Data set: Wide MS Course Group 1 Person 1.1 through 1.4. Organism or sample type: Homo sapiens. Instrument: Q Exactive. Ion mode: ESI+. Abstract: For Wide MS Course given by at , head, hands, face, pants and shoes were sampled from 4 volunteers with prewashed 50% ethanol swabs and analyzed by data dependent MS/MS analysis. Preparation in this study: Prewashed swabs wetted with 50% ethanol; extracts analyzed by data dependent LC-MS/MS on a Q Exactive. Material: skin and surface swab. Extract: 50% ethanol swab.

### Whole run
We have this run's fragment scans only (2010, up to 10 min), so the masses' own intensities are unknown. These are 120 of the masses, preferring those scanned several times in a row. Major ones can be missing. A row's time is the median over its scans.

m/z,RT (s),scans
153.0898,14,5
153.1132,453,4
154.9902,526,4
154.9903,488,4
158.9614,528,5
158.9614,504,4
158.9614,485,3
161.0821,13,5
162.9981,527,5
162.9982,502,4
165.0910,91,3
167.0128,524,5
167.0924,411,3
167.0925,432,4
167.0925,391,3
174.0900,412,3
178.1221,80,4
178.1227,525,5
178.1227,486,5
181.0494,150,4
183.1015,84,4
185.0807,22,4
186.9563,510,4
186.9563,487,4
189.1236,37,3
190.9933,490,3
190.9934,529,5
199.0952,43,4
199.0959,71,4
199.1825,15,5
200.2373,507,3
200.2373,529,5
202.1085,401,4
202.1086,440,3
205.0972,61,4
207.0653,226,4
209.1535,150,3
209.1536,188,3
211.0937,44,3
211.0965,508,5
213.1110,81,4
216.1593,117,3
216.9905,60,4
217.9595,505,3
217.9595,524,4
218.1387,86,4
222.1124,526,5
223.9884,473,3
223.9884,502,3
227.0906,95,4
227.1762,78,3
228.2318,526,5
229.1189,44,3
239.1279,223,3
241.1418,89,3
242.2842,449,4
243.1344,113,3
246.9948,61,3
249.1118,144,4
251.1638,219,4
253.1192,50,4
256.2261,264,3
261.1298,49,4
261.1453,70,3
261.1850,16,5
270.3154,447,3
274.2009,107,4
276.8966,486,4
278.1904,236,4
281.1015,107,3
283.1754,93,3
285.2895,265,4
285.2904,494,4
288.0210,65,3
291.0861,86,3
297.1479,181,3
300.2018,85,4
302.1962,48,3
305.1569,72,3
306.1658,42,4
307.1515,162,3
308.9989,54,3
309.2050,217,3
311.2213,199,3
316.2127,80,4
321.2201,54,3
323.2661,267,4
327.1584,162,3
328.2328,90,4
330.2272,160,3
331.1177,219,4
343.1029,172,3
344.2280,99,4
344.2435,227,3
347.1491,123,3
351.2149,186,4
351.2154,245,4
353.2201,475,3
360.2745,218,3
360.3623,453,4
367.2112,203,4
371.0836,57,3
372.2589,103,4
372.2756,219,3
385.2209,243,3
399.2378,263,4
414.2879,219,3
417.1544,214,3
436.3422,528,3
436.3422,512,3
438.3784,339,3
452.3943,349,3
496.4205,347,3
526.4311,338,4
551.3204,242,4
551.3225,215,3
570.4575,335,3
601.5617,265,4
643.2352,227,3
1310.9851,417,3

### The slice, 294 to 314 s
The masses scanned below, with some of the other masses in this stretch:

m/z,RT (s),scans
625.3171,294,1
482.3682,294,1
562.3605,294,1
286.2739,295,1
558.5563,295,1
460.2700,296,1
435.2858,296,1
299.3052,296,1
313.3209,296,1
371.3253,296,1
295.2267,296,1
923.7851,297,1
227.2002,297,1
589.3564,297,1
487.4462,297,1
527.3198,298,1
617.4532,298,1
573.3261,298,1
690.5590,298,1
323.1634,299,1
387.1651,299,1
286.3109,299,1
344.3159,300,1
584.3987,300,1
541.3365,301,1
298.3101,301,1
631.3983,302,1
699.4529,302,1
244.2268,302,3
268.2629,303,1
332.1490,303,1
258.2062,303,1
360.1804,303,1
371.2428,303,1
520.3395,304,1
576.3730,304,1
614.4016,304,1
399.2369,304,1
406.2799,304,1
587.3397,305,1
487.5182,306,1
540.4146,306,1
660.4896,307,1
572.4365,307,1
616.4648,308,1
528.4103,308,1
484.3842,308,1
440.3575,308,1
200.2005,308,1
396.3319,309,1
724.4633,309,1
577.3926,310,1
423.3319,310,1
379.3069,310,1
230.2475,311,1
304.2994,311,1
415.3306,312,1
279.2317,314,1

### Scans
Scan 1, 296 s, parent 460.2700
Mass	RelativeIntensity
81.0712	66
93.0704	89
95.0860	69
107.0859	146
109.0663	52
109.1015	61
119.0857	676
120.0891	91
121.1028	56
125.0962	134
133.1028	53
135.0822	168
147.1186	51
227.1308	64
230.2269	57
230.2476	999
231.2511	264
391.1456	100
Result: Tentative composition C26H38NO6+. This scan alone may not settle the call. (p = 0.83).
Peaks:
- 93.0704 C7H9+
- 95.0860 C7H11+
- 107.0859 C8H11+
- 109.1015 C8H13+
- 119.0857 C9H11+
- 125.0962 C8H13O+
- 230.2476 C14H32NO+

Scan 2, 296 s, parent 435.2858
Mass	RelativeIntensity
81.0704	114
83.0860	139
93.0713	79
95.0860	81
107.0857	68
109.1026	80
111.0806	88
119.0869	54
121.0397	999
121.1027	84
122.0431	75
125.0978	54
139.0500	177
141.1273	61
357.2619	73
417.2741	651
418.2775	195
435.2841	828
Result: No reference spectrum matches. No formula scored well. Fragments with one fitting formula: 139.0500 C6H7N2O2+, 111.0806 C7H11O+, 107.0857 C8H11+, 95.0860 C7H11+, 83.0860 C6H11+, 81.0704 C6H9+.

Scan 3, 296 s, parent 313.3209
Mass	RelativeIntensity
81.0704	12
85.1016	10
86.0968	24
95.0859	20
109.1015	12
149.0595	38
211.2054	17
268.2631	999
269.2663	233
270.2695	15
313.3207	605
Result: [M+H]+ of C19H40N2O; probably N-[3-(dimethylamino)propyl]tetradecanamide, CCCCCCCCCCCCCC(=O)NCCCN(C)C or a near isomer. (p = 0.81). Class: Fatty Acyls.
Peaks:
- 268.2631 C17H34NO+
- 313.3207 C19H41N2O+ (precursor)

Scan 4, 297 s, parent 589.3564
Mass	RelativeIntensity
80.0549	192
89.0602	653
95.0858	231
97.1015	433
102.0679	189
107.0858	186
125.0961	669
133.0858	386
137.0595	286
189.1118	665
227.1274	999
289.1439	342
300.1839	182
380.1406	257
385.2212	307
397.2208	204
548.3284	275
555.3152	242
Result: Ion C30H53O11+, likely [M+H]+ of C30H52O11; structure open. This scan alone may not settle the call. (p = 0.74).
Peaks:
- 89.0602 C4H9O2+
- 95.0858 C7H11+
- 97.1015 C7H13+
- 107.0858 C8H11+
- 125.0961 C8H13O+
- 133.0858 C6H13O3+
- 137.0595 C8H9O2+
- 189.1118 C9H17O4+
- 227.1274 C12H19O4+
- 289.1439 C17H21O4+
- 385.2212 C20H33O7+
- 397.2208 C21H33O7+
- 555.3152 C29H47O10+

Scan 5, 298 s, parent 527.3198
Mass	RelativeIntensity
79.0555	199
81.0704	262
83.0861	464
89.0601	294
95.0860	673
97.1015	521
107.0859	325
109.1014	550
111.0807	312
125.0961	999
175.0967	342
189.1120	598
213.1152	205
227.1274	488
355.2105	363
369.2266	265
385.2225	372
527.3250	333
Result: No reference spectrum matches. Formula candidates: C28H47O9+ 0.42. Fragments with one fitting formula: 125.0961 C8H13O+, 111.0807 C7H11O+, 109.1014 C8H13+, 107.0859 C8H11+, 97.1015 C7H13+, 95.0860 C7H11+, 89.0601 C4H9O2+, 83.0861 C6H11+, 81.0704 C6H9+. Commonly read as 89.0601 (polyethylene glycol unit), though other structures fit.

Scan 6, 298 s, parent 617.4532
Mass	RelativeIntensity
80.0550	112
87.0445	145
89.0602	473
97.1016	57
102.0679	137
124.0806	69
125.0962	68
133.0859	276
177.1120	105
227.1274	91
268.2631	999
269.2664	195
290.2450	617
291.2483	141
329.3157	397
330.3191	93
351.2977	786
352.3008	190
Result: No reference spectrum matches. No formula scored well. Fragments with one fitting formula: 133.0859 C6H13O3+, 125.0962 C8H13O+, 97.1016 C7H13+, 89.0602 C4H9O2+, 87.0445 C4H7O2+. Commonly read as 133.0859 (polyethylene glycol unit), 89.0602 (polyethylene glycol unit), though other structures fit.

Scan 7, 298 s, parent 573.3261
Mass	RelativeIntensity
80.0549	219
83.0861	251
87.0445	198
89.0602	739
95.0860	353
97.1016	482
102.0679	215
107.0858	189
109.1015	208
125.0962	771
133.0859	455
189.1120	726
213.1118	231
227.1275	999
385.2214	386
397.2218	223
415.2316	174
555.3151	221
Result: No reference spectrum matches. Formula candidates: C29H49O11+ 0.80. If C29H49O11+: assigned product ions: 555.3151 C29H47O10+, 415.2316 C21H35O8+, 397.2218 C21H33O7+, 385.2214 C20H33O7+, 227.1275 C12H19O4+, 213.1118 C11H17O4+, 189.1120 C9H17O4+, 133.0859 C6H13O3+, 125.0962 C8H13O+, 109.1015 C8H13+, 107.0858 C8H11+, 97.1016 C7H13+, 95.0860 C7H11+, 89.0602 C4H9O2+, 87.0445 C4H7O2+, 83.0861 C6H11+. Mass differences fit H2O to 555.3151.

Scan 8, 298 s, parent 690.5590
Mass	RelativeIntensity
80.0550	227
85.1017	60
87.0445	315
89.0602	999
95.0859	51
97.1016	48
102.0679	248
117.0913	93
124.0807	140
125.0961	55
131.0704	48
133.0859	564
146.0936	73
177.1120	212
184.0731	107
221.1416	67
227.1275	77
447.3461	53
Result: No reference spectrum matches. No formula scored well. Fragments with one fitting formula: 133.0859 C6H13O3+, 125.0961 C8H13O+, 117.0913 C6H13O2+, 95.0859 C7H11+, 89.0602 C4H9O2+, 87.0445 C4H7O2+, 85.1017 C6H13+. Commonly read as 133.0859 (polyethylene glycol unit), 89.0602 (polyethylene glycol unit), though other structures fit.

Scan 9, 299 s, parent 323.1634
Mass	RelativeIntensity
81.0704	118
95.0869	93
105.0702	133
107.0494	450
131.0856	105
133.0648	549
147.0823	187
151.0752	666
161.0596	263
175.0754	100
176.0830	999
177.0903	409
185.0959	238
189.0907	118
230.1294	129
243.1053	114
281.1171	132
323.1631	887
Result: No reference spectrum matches. Formula candidates: C21H23O3+ 0.87. If C21H23O3+: assigned ions: 281.1171 C18H17O3+, 189.0907 C12H13O2+, 185.0959 C13H13O+, 177.0903 C11H13O2+, 175.0754 C11H11O2+, 161.0596 C10H9O2+, 151.0752 C9H11O2+, 133.0648 C9H9O+, 131.0856 C10H11+, 107.0494 C7H7O+, 105.0702 C8H9+, 81.0704 C6H9+. Mass differences fit C3H6 to 281.1171.

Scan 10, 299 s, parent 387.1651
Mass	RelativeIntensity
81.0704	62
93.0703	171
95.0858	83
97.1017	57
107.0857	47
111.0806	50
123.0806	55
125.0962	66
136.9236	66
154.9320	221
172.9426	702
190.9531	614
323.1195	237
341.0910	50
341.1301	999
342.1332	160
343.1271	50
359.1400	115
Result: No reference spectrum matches. No formula scored well. Fragments with one fitting formula: 125.0962 C8H13O+, 123.0806 C8H11O+, 111.0806 C7H11O+, 97.1017 C7H13+, 95.0858 C7H11+, 93.0703 C7H9+, 81.0704 C6H9+.

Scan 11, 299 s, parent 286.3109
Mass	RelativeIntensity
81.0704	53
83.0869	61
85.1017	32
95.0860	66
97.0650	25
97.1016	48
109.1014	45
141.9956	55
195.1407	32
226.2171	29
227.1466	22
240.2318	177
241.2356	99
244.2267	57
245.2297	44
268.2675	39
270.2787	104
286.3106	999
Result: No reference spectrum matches. No formula scored well. Fragments with one fitting formula: 85.1017 C6H13+, 81.0704 C6H9+.

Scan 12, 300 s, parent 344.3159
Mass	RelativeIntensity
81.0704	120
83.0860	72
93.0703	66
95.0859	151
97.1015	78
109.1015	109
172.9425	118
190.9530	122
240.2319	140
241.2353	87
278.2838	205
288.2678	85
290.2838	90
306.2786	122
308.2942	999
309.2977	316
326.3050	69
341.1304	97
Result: Ion C20H42NO3+, likely [M+H]+ of C20H41NO3; structure open. (p = 0.87).
Peaks:
- 81.0704 C6H9+
- 83.0860 C6H11+
- 93.0703 C7H9+
- 95.0859 C7H11+
- 97.1015 C7H13+
- 109.1015 C8H13+
- 240.2319 C15H30NO+
- 278.2838 C19H36N+
- 290.2838 C20H36N+
- 308.2942 C20H38NO+
- 326.3050 C20H40NO2+

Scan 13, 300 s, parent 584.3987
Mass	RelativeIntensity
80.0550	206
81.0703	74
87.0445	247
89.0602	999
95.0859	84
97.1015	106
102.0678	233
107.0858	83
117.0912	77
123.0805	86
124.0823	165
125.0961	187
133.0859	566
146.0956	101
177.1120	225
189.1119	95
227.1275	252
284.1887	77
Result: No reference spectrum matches. No formula scored well. Fragments with one fitting formula: 133.0859 C6H13O3+, 125.0961 C8H13O+, 123.0805 C8H11O+, 117.0912 C6H13O2+, 107.0858 C8H11+, 97.1015 C7H13+, 95.0859 C7H11+, 89.0602 C4H9O2+, 87.0445 C4H7O2+, 81.0703 C6H9+. Commonly read as 133.0859 (polyethylene glycol unit), 89.0602 (polyethylene glycol unit), though other structures fit.

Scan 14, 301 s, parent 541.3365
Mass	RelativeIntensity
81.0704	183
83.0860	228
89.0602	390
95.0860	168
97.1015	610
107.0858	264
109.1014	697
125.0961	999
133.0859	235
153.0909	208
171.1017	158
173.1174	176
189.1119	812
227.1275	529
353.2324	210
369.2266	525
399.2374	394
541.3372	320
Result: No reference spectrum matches. Formula candidates: C29H49O9+ 0.81. If C29H49O9+: fragment formulas: 399.2374 C21H35O7+, 369.2266 C20H33O6+, 353.2324 C20H33O5+, 227.1275 C12H19O4+, 189.1119 C9H17O4+, 173.1174 C9H17O3+, 171.1017 C9H15O3+, 153.0909 C9H13O2+, 133.0859 C6H13O3+, 125.0961 C8H13O+, 109.1014 C8H13+, 107.0858 C8H11+, 97.1015 C7H13+, 95.0860 C7H11+, 89.0602 C4H9O2+, 83.0860 C6H11+, 81.0704 C6H9+.

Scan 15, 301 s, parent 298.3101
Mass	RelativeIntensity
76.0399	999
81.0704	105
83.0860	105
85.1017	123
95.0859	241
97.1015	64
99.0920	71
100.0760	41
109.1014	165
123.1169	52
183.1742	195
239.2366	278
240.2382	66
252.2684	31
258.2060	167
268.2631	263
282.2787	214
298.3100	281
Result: The ion is C19H40NO+. (p = 0.94).
Candidates for C19H40NO [M]+, with the chance of each:
- trimethyl(5-oxohexadecyl)azanium, CCCCCCCCCCCC(=O)CCCC[N+](C)(C)C: 15%
- none of these: 85%
Peaks:
- 81.0704 C6H9+
- 83.0860 C6H11+
- 85.1017 C6H13+
- 95.0859 C7H11+
- 97.1015 C7H13+
- 100.0760 C5H10NO+
- 109.1014 C8H13+
- 123.1169 C9H15+
- 183.1742 C12H23O+
- 239.2366 C16H31O+
- 268.2631 C17H34NO+
- 282.2787 C18H36NO+
- 298.3100 C19H40NO+ (precursor)

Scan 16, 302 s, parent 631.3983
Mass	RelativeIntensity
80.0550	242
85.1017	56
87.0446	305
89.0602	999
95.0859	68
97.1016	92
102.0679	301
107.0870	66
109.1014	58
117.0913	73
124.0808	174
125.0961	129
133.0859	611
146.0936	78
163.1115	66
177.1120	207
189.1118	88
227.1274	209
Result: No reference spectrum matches. Formula candidates: C32H59N2O8S+ 0.10. Fragments with one fitting formula: 133.0859 C6H13O3+, 125.0961 C8H13O+, 117.0913 C6H13O2+, 109.1014 C8H13+, 97.1016 C7H13+, 95.0859 C7H11+, 89.0602 C4H9O2+, 87.0446 C4H7O2+, 85.1017 C6H13+. Commonly read as 133.0859 (polyethylene glycol unit), 89.0602 (polyethylene glycol unit), though other structures fit.

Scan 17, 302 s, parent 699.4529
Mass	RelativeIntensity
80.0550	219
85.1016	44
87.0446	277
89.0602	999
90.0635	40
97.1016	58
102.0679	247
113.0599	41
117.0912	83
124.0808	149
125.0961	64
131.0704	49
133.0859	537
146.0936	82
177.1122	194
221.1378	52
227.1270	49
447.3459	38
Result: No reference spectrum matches. No formula scored well. Fragments with one fitting formula: 133.0859 C6H13O3+, 125.0961 C8H13O+, 117.0912 C6H13O2+, 97.1016 C7H13+, 89.0602 C4H9O2+, 87.0446 C4H7O2+. Commonly read as 133.0859 (polyethylene glycol unit), 89.0602 (polyethylene glycol unit), though other structures fit.

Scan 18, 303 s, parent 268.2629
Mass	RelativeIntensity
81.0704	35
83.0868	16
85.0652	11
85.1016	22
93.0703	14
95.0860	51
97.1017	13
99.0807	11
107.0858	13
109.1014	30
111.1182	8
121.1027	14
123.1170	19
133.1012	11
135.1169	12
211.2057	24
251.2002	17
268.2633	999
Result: Tentative composition C17H34NO+. This spectrum alone may not be enough to confirm it. (p = 0.56).
Peaks:
- 81.0704 C6H9+
- 85.0652 C5H9O+
- 85.1016 C6H13+
- 93.0703 C7H9+
- 95.0860 C7H11+
- 97.1017 C7H13+
- 99.0807 C6H11O+
- 107.0858 C8H11+
- 109.1014 C8H13+
- 123.1170 C9H15+
- 133.1012 C10H13+
- 135.1169 C10H15+
- 211.2057 C14H27O+
- 268.2633 C17H34NO+ (precursor)

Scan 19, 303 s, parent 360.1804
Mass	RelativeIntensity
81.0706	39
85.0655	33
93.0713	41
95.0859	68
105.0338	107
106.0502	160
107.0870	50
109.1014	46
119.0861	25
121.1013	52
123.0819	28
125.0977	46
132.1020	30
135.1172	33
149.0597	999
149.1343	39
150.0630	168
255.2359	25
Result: Ion C20H26NO5+, likely [M+NH4]+ of C20H22O5; structure open. This scan alone may not settle the call. (p = 0.70).
Peaks:
- 95.0859 C7H11+
- 105.0338 C7H5O+
- 109.1014 C8H13+
- 121.1013 C9H13+
- 149.0597 C9H9O2+

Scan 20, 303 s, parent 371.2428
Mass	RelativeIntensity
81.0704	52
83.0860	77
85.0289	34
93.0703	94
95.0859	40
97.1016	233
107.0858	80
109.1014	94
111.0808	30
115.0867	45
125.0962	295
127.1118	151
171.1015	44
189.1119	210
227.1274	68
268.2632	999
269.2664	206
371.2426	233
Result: Ion C20H35O6+, likely [M+H]+ of C20H34O6; structure open. Much of the strong signal is not assigned to this ion.

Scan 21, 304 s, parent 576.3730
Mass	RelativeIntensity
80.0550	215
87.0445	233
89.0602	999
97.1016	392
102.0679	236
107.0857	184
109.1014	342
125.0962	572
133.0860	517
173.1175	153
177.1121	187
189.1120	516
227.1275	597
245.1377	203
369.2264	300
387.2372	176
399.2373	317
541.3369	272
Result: Tentative composition C29H54NO10+.
Peaks:
- 87.0445 C4H7O2+
- 89.0602 C4H9O2+
- 97.1016 C7H13+
- 107.0857 C8H11+
- 109.1014 C8H13+
- 125.0962 C8H13O+
- 133.0860 C6H13O3+
- 173.1175 C9H17O3+
- 177.1121 C8H17O4+
- 189.1120 C9H17O4+
- 227.1275 C12H19O4+
- 245.1377 C12H21O5+
- 369.2264 C20H33O6+
- 387.2372 C20H35O7+
- 399.2373 C21H35O7+
- 541.3369 C29H49O9+

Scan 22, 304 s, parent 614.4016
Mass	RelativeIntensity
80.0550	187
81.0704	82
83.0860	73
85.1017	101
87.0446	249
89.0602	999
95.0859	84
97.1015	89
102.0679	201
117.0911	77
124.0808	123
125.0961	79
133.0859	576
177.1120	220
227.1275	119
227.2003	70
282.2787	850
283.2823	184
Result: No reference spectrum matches. Formula candidates: C29H61NO10P+ 0.16. Fragments with one fitting formula: 133.0859 C6H13O3+, 125.0961 C8H13O+, 117.0911 C6H13O2+, 97.1015 C7H13+, 95.0859 C7H11+, 89.0602 C4H9O2+, 87.0446 C4H7O2+, 85.1017 C6H13+, 83.0860 C6H11+, 81.0704 C6H9+. Commonly read as 133.0859 (polyethylene glycol unit), 89.0602 (polyethylene glycol unit), though other structures fit.

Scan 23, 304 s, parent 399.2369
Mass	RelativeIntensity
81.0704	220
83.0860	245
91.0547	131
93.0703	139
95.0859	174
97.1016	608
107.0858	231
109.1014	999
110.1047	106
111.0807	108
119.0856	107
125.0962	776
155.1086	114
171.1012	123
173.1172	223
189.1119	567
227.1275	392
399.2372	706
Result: Ion C21H35O7+, likely [M+H]+ of C21H34O7; structure open. (p = 0.73).
Peaks:
- 81.0704 C6H9+
- 83.0860 C6H11+
- 91.0547 C7H7+
- 93.0703 C7H9+
- 95.0859 C7H11+
- 97.1016 C7H13+
- 107.0858 C8H11+
- 109.1014 C8H13+
- 111.0807 C7H11O+
- 119.0856 C9H11+
- 125.0962 C8H13O+
- 171.1012 C9H15O3+
- 173.1172 C9H17O3+
- 189.1119 C9H17O4+
- 227.1275 C12H19O4+
- 399.2372 C21H35O7+ (precursor)

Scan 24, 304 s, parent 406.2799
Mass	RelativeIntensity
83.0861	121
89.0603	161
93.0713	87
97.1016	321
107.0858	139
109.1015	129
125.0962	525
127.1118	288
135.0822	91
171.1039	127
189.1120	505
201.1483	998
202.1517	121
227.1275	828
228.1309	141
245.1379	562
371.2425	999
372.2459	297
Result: Tentative composition C20H40NO7+.
Peaks:
- 83.0861 C6H11+
- 89.0603 C4H9O2+
- 97.1016 C7H13+
- 107.0858 C8H11+
- 109.1015 C8H13+
- 125.0962 C8H13O+
- 127.1118 C8H15O+
- 171.1039 C12H13N+•
- 189.1120 C9H17O4+
- 201.1483 C11H21O3+
- 245.1379 C12H21O5+
- 371.2425 C20H35O6+

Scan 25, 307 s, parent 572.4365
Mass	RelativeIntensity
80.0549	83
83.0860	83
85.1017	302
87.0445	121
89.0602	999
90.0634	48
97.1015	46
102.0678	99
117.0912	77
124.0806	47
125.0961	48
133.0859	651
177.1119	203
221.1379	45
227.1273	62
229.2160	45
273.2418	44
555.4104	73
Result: [M+NH4]+ of C28H58O10; a weak lead is CCCCCCCCCCOCCOCCOCCOCCOCCOCCOCCOCCOCCO or something close to it. (p = 0.54).
Peaks:
- 83.0860 C6H11+
- 85.1017 C6H13+
- 87.0445 C4H7O2+
- 89.0602 C4H9O2+
- 97.1015 C7H13+
- 117.0912 C6H13O2+
- 125.0961 C8H13O+
- 133.0859 C6H13O3+
- 177.1119 C8H17O4+
- 221.1379 C10H21O5+
- 227.1273 C12H19O4+
- 229.2160 C14H29O2+
- 273.2418 C16H33O3+
- 555.4104 C28H59O10+

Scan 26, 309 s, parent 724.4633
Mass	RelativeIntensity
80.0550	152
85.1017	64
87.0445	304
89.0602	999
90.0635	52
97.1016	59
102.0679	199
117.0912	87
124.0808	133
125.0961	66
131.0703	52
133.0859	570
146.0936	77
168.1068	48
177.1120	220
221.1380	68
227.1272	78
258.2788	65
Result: Tentative composition C32H70NO16+. (p = 0.59).
Candidates for C32H66O16 [M+NH4]+, with the chance of each:
- OCCOCCOCCOCCOCCOCCOCCOCCCCOCCOCCOCCOCCOCCOCCOCCO (in silico): 11%
- CCOCCOCCOCCOCCOCCOCCOCCOCCOCCOCCOCCOCCOCCOCCOCCO: 4%
- none of these: 85%
Peaks:
- 85.1017 C6H13+
- 87.0445 C4H7O2+
- 89.0602 C4H9O2+
- 97.1016 C7H13+
- 117.0912 C6H13O2+
- 125.0961 C8H13O+
- 131.0703 C6H11O3+
- 133.0859 C6H13O3+
- 177.1120 C8H17O4+
- 221.1380 C10H21O5+
- 227.1272 C12H19O4+
- 258.2788 C16H36NO+

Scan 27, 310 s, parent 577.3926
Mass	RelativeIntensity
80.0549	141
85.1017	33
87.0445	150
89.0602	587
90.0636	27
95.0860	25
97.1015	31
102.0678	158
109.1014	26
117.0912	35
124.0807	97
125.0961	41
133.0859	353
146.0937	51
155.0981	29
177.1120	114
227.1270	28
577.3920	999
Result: Comes out with scan 25, and the two masses fit one molecule, C28H58O10, as [M+NH4]+ there and [M+Na]+ here. [M+Na]+ of C28H58O10; a weak lead is CCCCCCCCCCOCCOCCOCCOCCOCCOCCOCCOCCOCCO or something close to it. (p = 0.51). Class: Organooxygen compounds. This ion alone may not settle the call.
Peaks:
- 85.1017 C6H13+
- 87.0445 C4H7O2+
- 89.0602 C4H9O2+
- 95.0860 C7H11+
- 97.1015 C7H13+
- 109.1014 C8H13+
- 117.0912 C6H13O2+
- 125.0961 C8H13O+
- 133.0859 C6H13O3+
- 177.1120 C8H17O4+
- 227.1270 C12H19O4+
- 577.3920 C28H58NaO10+ (precursor)

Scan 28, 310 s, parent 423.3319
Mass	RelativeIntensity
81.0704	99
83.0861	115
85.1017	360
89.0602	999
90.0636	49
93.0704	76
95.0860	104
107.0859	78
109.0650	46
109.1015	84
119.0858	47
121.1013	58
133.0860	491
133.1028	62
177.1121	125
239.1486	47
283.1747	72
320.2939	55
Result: [M+H]+ of C22H46O7; a weak lead is CCCCCCCCCCOCCOCCOCCOCCOCCOCCO or something close to it. (p = 0.59). Class: Organooxygen compounds.
Peaks:
- 81.0704 C6H9+
- 83.0861 C6H11+
- 85.1017 C6H13+
- 89.0602 C4H9O2+
- 93.0704 C7H9+
- 95.0860 C7H11+
- 107.0859 C8H11+
- 109.0650 C7H9O+
- 109.1015 C8H13+
- 119.0858 C9H11+
- 121.1013 C9H13+
- 133.0860 C6H13O3+
- 177.1121 C8H17O4+
- 239.1486 C10H23O6+
- 283.1747 C12H27O7+

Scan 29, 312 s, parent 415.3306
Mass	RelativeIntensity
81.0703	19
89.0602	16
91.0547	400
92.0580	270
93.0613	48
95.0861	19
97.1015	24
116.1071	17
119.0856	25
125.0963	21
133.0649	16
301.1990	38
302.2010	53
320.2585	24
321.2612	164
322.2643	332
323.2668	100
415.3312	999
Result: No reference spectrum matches. Formula candidates: C26H43N2O2+ 0.08. Fragments with one fitting formula: 125.0963 C8H13O+, 119.0856 C9H11+, 97.1015 C7H13+, 91.0547 C7H7+. Commonly read as 91.0547 (benzyl or tropylium), though other structures fit.

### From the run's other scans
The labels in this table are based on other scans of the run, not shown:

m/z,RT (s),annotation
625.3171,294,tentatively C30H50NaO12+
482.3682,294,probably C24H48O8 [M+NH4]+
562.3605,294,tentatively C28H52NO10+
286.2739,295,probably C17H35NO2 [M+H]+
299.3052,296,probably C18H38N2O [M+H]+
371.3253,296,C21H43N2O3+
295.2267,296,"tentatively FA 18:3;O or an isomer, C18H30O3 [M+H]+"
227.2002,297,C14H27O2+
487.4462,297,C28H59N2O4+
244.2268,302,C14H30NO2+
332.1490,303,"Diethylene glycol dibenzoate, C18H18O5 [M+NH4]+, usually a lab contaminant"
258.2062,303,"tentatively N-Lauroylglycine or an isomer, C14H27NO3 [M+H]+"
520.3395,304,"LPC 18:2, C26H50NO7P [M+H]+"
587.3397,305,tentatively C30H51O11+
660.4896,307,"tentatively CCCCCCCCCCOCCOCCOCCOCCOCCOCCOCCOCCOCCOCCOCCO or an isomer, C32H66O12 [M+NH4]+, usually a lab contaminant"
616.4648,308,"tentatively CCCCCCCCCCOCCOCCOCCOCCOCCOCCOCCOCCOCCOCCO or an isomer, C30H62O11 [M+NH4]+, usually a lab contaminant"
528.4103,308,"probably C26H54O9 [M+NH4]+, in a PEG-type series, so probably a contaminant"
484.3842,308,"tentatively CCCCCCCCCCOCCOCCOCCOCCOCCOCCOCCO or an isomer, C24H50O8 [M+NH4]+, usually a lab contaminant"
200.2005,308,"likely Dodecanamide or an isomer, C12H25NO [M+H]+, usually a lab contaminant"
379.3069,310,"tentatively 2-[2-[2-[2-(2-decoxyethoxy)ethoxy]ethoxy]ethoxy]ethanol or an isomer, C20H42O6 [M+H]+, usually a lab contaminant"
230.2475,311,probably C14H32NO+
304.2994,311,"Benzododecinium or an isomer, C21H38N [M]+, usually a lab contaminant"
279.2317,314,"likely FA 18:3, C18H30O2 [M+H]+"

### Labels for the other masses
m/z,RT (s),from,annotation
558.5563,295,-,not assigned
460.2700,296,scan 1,tentatively C26H38NO6+
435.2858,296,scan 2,not assigned
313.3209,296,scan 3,"likely N-[3-(dimethylamino)propyl]tetradecanamide or an isomer, C19H40N2O [M+H]+, usually a lab contaminant"
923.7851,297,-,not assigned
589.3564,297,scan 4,probably C30H52O11 [M+H]+
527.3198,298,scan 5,not assigned
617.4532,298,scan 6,not assigned
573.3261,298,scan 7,not assigned
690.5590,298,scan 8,not assigned
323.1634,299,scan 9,not assigned
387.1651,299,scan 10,not assigned
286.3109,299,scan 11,not assigned
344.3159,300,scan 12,probably C20H41NO3 [M+H]+
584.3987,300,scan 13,not assigned
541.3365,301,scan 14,not assigned
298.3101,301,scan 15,C19H40NO+
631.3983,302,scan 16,not assigned
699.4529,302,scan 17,not assigned
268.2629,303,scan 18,tentatively C17H34NO+
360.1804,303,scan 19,probably C20H22O5 [M+NH4]+
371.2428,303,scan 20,probably C20H34O6 [M+H]+ (the spectrum may be mixed)
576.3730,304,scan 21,tentatively C29H54NO10+
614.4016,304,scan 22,not assigned
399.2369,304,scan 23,probably C21H34O7 [M+H]+
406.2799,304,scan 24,tentatively C20H40NO7+
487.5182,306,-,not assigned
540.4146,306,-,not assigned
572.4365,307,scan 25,"tentatively CCCCCCCCCCOCCOCCOCCOCCOCCOCCOCCOCCOCCO or an isomer, C28H58O10 [M+NH4]+, usually a lab contaminant"
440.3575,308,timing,"probably [M+NH4]+ of the molecule that gives 423.3319 (tentatively CCCCCCCCCCOCCOCCOCCOCCOCCOCCO or an isomer), usually a lab contaminant"
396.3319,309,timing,"probably [M+NH4]+ of the molecule that gives 379.3069 (C20H42O6), usually a lab contaminant"
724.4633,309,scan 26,tentatively C32H70NO16+
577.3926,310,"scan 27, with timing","probably [M+Na]+ of the molecule that gives 572.4365 (tentatively CCCCCCCCCCOCCOCCOCCOCCOCCOCCOCCOCCOCCO or an isomer), usually a lab contaminant"
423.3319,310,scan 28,"tentatively CCCCCCCCCCOCCOCCOCCOCCOCCOCCO or an isomer, C22H46O7 [M+H]+, usually a lab contaminant"
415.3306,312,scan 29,not assigned

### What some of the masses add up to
- At 307 s, 2 masses probably come from one molecule, tentatively CCCCCCCCCCOCCOCCOCCOCCOCCOCCOCCOCCOCCO or an isomer (C28H58O10), usually a lab contaminant: 572.4365 [M+NH4]+ and 577.3926 [M+Na]+.
- At 310 s, 2 masses probably come from one molecule, tentatively CCCCCCCCCCOCCOCCOCCOCCOCCOCCO or an isomer (C22H46O7), usually a lab contaminant: 423.3319 [M+H]+ and 440.3575 [M+NH4]+.
- At 310 s, 2 masses probably come from one molecule, tentatively 2-[2-[2-[2-(2-decoxyethoxy)ethoxy]ethoxy]ethoxy]ethanol or an isomer (C20H42O6), usually a lab contaminant: 379.3069 [M+H]+ and 396.3319 [M+NH4]+.